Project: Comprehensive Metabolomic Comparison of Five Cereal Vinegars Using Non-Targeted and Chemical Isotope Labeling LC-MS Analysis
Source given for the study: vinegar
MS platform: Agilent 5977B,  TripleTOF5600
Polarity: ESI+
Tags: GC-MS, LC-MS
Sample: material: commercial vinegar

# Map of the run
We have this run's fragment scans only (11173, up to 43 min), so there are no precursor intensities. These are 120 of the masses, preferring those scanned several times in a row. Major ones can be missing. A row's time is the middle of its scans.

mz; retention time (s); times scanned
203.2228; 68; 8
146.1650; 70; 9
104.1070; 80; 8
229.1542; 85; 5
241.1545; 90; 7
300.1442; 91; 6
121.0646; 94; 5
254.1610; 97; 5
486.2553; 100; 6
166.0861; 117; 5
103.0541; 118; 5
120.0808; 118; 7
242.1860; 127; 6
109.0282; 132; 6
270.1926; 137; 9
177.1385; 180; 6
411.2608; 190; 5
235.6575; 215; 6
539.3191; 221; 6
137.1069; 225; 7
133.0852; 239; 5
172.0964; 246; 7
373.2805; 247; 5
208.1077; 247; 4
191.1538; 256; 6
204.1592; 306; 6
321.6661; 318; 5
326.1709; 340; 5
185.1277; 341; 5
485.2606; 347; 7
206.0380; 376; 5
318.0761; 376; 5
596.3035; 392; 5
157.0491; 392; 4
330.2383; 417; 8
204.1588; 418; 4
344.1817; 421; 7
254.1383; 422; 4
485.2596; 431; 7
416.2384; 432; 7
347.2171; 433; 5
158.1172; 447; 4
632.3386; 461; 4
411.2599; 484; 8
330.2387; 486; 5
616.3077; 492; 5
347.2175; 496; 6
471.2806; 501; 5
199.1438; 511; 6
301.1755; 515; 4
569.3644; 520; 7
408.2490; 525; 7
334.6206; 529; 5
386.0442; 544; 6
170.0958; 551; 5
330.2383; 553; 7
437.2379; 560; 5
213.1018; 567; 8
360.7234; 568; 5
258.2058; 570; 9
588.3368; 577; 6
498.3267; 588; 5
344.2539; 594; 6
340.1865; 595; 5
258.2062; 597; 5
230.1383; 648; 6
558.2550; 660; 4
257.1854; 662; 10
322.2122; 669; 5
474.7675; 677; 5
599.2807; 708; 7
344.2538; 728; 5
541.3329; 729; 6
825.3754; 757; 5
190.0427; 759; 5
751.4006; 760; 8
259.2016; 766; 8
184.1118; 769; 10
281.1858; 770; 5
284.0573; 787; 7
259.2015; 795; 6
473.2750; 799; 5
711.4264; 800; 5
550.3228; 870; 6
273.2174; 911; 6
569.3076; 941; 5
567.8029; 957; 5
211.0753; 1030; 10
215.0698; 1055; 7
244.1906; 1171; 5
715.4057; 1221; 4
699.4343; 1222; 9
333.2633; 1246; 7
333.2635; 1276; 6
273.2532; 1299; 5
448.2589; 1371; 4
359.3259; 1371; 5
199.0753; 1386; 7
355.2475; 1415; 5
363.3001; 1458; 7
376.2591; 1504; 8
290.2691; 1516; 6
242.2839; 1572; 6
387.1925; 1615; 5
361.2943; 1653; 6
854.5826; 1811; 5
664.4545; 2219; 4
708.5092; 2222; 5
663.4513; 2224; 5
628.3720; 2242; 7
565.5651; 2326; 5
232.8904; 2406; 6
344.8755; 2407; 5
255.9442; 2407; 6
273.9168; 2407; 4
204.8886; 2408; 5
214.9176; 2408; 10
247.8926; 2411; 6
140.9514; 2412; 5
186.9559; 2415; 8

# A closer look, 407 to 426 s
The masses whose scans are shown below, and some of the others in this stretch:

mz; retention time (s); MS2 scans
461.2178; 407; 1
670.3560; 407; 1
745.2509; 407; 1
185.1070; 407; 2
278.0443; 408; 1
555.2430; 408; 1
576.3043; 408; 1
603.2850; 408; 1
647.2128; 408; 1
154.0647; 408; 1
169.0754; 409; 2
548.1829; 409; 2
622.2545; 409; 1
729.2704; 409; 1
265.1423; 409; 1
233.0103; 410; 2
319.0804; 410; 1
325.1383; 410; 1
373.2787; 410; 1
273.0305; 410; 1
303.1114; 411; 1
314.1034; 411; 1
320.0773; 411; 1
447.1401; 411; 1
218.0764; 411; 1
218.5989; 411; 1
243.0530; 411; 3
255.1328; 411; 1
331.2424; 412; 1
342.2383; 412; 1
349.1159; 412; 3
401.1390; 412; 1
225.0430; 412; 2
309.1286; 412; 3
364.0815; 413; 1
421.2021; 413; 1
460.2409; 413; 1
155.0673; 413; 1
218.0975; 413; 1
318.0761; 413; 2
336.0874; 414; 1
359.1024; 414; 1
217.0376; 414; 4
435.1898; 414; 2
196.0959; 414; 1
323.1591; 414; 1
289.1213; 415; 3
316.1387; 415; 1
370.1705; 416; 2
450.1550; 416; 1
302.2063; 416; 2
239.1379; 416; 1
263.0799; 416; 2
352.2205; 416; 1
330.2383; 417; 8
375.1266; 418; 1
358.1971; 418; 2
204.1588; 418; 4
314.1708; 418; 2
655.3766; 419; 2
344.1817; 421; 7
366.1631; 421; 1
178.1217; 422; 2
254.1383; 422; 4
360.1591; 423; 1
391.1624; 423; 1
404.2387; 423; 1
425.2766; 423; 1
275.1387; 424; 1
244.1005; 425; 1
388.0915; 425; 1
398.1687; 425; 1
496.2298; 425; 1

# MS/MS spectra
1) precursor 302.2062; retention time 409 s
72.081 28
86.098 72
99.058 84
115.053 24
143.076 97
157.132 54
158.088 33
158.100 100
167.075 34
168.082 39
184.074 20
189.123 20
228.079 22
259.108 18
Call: Best ion formula, uncertain: C14H28N3O4+. The call may need more than this one scan. Some main peaks are unassigned, so the spectrum may be mixed.

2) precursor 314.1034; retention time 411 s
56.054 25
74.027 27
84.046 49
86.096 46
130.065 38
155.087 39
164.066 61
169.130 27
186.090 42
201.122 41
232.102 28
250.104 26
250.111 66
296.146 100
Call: By mass alone: 155.087 C12H11+, 130.065 C9H8N+, 86.096 C5H12N+.

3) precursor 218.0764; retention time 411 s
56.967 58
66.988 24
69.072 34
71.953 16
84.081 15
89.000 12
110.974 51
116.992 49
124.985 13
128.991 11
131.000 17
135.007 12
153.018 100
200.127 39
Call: Best ion formula, uncertain: C10H13NNaO3+. This ion alone may not settle the call. Some main peaks are unassigned, so the spectrum may be mixed.

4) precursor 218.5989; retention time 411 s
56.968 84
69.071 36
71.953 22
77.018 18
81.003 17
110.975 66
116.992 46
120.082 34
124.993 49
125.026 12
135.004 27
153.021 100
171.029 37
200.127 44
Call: No confident match or formula.

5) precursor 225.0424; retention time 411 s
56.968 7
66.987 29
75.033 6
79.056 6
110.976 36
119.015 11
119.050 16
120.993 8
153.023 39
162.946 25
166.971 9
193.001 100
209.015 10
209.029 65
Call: No annotation.

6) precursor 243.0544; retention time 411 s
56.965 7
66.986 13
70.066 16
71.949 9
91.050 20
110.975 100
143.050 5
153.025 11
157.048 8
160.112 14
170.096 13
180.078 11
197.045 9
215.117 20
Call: By mass alone: 70.066 C4H8N+.

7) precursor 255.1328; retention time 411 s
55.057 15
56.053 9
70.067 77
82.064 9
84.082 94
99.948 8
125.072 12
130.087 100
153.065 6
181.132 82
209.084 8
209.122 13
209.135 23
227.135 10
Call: Best ion formula, uncertain: C12H19N2O4+. The call may need more than this one scan.

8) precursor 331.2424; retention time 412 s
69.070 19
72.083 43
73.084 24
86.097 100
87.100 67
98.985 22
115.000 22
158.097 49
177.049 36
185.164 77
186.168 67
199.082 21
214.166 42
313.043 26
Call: Best ion formula, uncertain: C16H32N3O4+. The selected precursor is its M+1 isotope peak.

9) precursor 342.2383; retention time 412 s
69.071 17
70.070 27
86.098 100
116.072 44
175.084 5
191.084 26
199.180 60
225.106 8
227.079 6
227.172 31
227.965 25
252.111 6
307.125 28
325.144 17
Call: Best ion formula, uncertain: C17H32N3O4+. Some main peaks are unassigned, so the spectrum may be mixed.

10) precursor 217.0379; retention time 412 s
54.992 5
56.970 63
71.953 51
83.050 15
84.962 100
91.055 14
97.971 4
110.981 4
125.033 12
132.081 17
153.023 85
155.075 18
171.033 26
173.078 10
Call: Precursor loses CH2O2 to 171.033, CH2O2 + H2O to 153.023. By mass alone: 83.050 C5H7O+.

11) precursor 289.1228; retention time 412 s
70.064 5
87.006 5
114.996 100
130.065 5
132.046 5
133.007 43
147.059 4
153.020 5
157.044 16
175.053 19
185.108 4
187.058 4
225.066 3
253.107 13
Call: By mass alone: 130.065 C9H8N+, 70.064 C4H8N+.

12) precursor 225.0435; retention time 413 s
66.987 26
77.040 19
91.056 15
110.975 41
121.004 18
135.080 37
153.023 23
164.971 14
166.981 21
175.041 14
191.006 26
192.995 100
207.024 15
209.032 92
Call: By mass alone: 77.040 C6H5+.

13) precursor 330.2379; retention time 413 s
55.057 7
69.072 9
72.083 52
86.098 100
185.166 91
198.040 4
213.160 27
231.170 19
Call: Ion formula C16H32N3O4+; adduct and structure open. This scan alone may not settle the call. Some main peaks are unassigned, so the spectrum may be mixed.

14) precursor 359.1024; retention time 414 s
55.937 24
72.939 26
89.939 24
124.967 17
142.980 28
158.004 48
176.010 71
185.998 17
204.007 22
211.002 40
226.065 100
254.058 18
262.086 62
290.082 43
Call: Likely iron adduct ion: FeC14H25NO6+. Confidence 0.79.

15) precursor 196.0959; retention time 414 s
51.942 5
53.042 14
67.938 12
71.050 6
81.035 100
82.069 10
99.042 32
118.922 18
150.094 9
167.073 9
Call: Best ion formula, uncertain: C10H14NO3+. Some main peaks are unassigned, so the spectrum may be mixed.

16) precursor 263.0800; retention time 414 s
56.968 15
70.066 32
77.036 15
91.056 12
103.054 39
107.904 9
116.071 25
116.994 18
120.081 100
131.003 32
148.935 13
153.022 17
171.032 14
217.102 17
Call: By mass alone: 120.081 C8H10N+, 116.071 C5H10NO2+, 103.054 C8H7+, 70.066 C4H8N+. Candidate ion formulas, none certain: C8H15N4O4S+ 0.10.

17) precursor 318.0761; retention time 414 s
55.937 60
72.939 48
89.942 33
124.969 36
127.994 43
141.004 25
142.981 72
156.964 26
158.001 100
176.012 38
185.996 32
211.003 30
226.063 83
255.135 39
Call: Unassigned.

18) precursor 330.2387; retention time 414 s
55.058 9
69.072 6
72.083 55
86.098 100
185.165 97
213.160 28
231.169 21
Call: Ion formula C16H32N3O4+; adduct and structure open. This scan alone may not settle the call.

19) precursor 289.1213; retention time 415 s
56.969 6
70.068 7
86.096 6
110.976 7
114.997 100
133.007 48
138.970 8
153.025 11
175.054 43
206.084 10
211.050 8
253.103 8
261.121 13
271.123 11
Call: By mass alone: 86.096 C5H12N+. Candidate ion formulas, none certain: C12H21N2O4S+ 0.23.

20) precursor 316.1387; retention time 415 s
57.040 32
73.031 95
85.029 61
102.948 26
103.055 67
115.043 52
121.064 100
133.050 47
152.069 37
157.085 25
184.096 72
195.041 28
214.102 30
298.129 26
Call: Best ion formula, uncertain: C14H22NO7+.

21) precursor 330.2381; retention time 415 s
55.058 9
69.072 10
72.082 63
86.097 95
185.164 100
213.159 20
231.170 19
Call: Tentatively Val-Val-Ile, CCC(C)C(NC(=O)C(NC(=O)C(N)C(C)C)C(C)C)C(=O)O or a related isomer (C16H31N3O4, [M+H]+). Confidence 0.52.
Ranked candidates for C16H31N3O4 [M+H]+: Val-Val-Ile, CCC(C)C(NC(=O)C(NC(=O)C(N)C(C)C)C(C)C)C(=O)O (18%) | Val-Ile-Val, CCC(C)C(NC(=O)C(N)C(C)C)C(=O)NC(C(=O)O)C(C)C (13%) | other (69%)
Peaks: 86.097 C5H12N+ | 185.164 C10H21N2O+ | 213.159 C11H21N2O2+ | 231.170 C11H23N2O3+ (C5H9NO lost)

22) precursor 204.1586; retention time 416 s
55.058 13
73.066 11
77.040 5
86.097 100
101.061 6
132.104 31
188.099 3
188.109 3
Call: Best ion formula, uncertain: C10H22NO3+. The call may need more than this one scan. Confidence 0.67.
Peaks: 86.097 C5H12N+ | 101.061 C5H9O2+

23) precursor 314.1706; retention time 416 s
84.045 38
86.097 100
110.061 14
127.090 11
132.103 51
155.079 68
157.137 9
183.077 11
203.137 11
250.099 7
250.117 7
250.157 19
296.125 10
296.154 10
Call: Likely formula C14H23N3O5 ([M+H]+, ion C14H24N3O5+). Confidence 0.82.
Ranked candidates for C14H23N3O5 [M+H]+: CCC(C)C(NC(=O)C(C)NC(=O)C1CCC(=O)N1)C(=O)O (in silico) (8%) | CC(C)CC(NC(=O)C(C)NC(=O)C1CCC(=O)N1)C(=O)O (in silico) (3%) | other (89%)
Peaks: 84.045 C4H6NO+ | 86.097 C5H12N+ | 110.061 C6H8NO+ | 132.103 C6H14NO2+ | 183.077 C8H11N2O3+ | 250.157 C13H20N3O2+ (CH2O2 + H2O lost)

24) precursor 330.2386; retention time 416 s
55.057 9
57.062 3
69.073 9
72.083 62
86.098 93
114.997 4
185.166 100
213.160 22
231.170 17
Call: Ion formula C16H32N3O4+; adduct and structure open. This scan alone may not settle the call. Some main peaks are unassigned, so the spectrum may be mixed.

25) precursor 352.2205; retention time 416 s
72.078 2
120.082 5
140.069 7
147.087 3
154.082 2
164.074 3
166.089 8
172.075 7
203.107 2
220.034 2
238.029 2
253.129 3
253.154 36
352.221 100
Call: Appears at about the same time as scan 21, and the two masses fit one molecule, C16H31N3O4, as [M+H]+ there and [M+Na]+ here. Tentatively Val-Val-Ile, CCC(C)C(NC(=O)C(NC(=O)C(N)C(C)C)C(C)C)C(=O)O or a related isomer (C16H31N3O4, [M+Na]+). This ion alone may not settle the call. Confidence 0.52.
Peaks: 120.082 C8H10N+ | 140.069 C5H11NNaO2+ | 154.082 C3H12N3O4+ | 172.075 C11H10NO+ | 203.107 C13H15O2+ | 352.221 C16H31N3NaO4+ precursor

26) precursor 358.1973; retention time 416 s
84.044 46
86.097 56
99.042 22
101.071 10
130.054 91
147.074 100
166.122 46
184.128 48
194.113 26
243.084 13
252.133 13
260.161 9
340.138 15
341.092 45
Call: Likely formula C16H27N3O6 ([M+H]+, ion C16H28N3O6+). Confidence 0.76. Class: Carboxylic acids and derivatives. This scan alone may not settle the call.
Peaks: 84.044 C4H6NO+ | 86.097 C5H12N+ | 101.071 C4H9N2O+ | 130.054 C8H6N2+• | 166.122 C10H16NO+ | 194.113 C6H16N3O4+ | 243.084 C9H13N3O5+• | 252.133 C12H18N3O3+ | 260.161 C11H22N3O4+ (C5H6O2 lost)

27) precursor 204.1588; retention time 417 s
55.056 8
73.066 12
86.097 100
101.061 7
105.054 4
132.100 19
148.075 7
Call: Best ion formula, uncertain: C10H22NO3+. The call may need more than this one scan. Confidence 0.72.
Peaks: 86.097 C5H12N+ | 105.054 C4H9O3+ (C6H13N lost)

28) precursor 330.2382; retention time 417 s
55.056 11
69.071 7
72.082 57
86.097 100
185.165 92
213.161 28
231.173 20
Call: Tentatively Val-Val-Ile, CCC(C)C(NC(=O)C(NC(=O)C(N)C(C)C)C(C)C)C(=O)O or a related isomer (C16H31N3O4, [M+H]+). Confidence 0.52.
Ranked candidates for C16H31N3O4 [M+H]+: Val-Val-Ile, CCC(C)C(NC(=O)C(NC(=O)C(N)C(C)C)C(C)C)C(=O)O (18%) | Val-Ile-Val, CCC(C)C(NC(=O)C(N)C(C)C)C(=O)NC(C(=O)O)C(C)C (13%) | other (69%)
Peaks: 69.071 C5H9+ | 72.082 C4H10N+ | 86.097 C5H12N+ | 185.165 C10H21N2O+ | 213.161 C11H21N2O2+ | 231.173 C14H21N3+•

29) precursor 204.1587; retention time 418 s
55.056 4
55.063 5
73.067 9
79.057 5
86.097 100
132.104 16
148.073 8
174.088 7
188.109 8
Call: Best ion formula, uncertain: C10H22NO3+. The call may need more than this one scan. Confidence 0.80.
Peaks: 86.097 C5H12N+

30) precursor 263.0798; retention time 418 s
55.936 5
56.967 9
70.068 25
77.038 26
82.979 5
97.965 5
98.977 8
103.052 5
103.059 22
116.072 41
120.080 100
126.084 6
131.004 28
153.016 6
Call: By mass alone: 120.080 C8H10N+, 116.072 C5H10NO2+, 77.038 C6H5+. Candidate ion formulas, none certain: C8H15N4O4S+ 0.19.

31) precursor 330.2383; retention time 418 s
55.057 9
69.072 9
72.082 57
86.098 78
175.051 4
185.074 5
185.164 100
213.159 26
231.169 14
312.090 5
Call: Ion formula C16H32N3O4+; adduct and structure open. This scan alone may not settle the call.

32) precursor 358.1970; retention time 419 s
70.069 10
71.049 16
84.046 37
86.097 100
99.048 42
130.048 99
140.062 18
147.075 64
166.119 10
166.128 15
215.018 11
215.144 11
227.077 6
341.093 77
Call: Likely formula C16H27N3O6 ([M+H]+, ion C16H28N3O6+).

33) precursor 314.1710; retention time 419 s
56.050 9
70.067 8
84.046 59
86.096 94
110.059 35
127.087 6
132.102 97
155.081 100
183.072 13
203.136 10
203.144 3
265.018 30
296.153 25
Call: By mass alone: 86.096 C5H12N+, 56.050 C3H6N+.

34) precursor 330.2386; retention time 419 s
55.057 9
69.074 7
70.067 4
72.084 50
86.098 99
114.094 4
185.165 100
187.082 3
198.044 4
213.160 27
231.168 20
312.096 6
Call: Ion formula C16H32N3O4+; adduct and structure open. This scan alone may not settle the call.

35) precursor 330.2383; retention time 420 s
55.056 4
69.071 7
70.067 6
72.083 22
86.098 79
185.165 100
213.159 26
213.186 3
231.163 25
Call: Tentatively Ile-Val-Val, CCC(C)C(N)C(=O)NC(C(=O)NC(C(=O)O)C(C)C)C(C)C or a related isomer (C16H31N3O4, [M+H]+). Confidence 0.52. Class: Polypeptides.
Ranked candidates for C16H31N3O4 [M+H]+: Ile-Val-Val, CCC(C)C(N)C(=O)NC(C(=O)NC(C(=O)O)C(C)C)C(C)C (22%) | Leu-Val-Val, CC(C)CC(N)C(=O)NC(C(=O)NC(C(=O)O)C(C)C)C(C)C (19%) | Val-Leu-Val, CC(C)CC(NC(=O)C(N)C(C)C)C(=O)NC(C(=O)O)C(C)C (3%) | other (56%)
Peaks: 69.071 C5H9+ | 86.098 C5H12N+ | 185.165 C10H21N2O+ | 213.159 C11H21N2O2+ | 231.163 C15H21NO+•

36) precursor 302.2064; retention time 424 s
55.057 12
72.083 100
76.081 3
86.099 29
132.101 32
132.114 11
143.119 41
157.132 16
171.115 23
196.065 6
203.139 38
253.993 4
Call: Best ion formula, uncertain: C14H28N3O4+. The call may need more than this one scan. Some main peaks are unassigned, so the spectrum may be mixed.

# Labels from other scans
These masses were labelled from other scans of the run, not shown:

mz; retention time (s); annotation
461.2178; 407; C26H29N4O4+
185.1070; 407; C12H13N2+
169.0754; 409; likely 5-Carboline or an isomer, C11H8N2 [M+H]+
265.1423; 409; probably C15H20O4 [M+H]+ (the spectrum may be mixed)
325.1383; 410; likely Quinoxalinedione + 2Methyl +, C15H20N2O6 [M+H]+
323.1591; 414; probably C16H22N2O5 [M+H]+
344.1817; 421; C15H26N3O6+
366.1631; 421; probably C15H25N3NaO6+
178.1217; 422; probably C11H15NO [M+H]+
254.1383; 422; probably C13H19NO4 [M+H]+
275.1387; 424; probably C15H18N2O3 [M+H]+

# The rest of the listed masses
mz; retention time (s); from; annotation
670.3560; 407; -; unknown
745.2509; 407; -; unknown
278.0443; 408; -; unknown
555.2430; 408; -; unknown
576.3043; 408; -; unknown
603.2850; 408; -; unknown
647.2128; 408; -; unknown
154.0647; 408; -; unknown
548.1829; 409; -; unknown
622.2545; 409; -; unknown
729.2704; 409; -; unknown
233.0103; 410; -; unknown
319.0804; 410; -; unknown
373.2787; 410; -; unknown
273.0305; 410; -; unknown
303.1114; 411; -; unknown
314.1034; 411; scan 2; unknown
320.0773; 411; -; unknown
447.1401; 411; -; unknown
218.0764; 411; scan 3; tentatively C10H13NNaO3+ (the spectrum may be mixed)
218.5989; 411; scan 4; unknown
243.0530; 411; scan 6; unknown
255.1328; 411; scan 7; tentatively C12H19N2O4+
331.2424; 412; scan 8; perhaps an isotope peak of C16H32N3O4+
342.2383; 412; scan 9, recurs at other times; tentatively C17H32N3O4+ (the spectrum may be mixed) (perhaps background, or a peak's tail)
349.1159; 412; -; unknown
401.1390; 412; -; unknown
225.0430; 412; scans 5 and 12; unknown
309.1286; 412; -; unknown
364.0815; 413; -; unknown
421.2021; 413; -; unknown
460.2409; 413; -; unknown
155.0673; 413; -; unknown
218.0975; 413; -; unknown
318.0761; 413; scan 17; unknown
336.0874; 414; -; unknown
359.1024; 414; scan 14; probably an iron adduct ion
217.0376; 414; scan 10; unknown
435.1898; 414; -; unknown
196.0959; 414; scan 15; tentatively C10H14NO3+ (the spectrum may be mixed)
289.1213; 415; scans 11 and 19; unknown
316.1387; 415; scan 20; tentatively C14H22NO7+
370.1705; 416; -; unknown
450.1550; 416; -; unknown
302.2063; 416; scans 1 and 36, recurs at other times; tentatively C14H28N3O4+ (the spectrum may be mixed) (perhaps background, or a peak's tail)
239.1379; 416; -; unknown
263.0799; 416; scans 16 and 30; unknown
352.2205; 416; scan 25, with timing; probably [M+Na]+ of the molecule that gives 330.2383 (tentatively Val-Val-Ile or an isomer)
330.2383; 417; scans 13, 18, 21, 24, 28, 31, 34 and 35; tentatively Val-Val-Ile or an isomer, C16H31N3O4 [M+H]+
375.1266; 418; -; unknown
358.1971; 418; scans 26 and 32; probably C16H27N3O6 [M+H]+
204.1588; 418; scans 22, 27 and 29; tentatively C10H22NO3+
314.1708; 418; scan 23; probably C14H23N3O5 [M+H]+
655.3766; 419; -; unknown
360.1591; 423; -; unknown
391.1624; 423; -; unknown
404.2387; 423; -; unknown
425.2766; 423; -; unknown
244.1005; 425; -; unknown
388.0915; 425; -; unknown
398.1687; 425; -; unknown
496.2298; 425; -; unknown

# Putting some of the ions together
- At 417 s, 2 masses probably come from one molecule, tentatively Val-Val-Ile or an isomer (C16H31N3O4): 330.2383 [M+H]+ and 352.2205 [M+Na]+.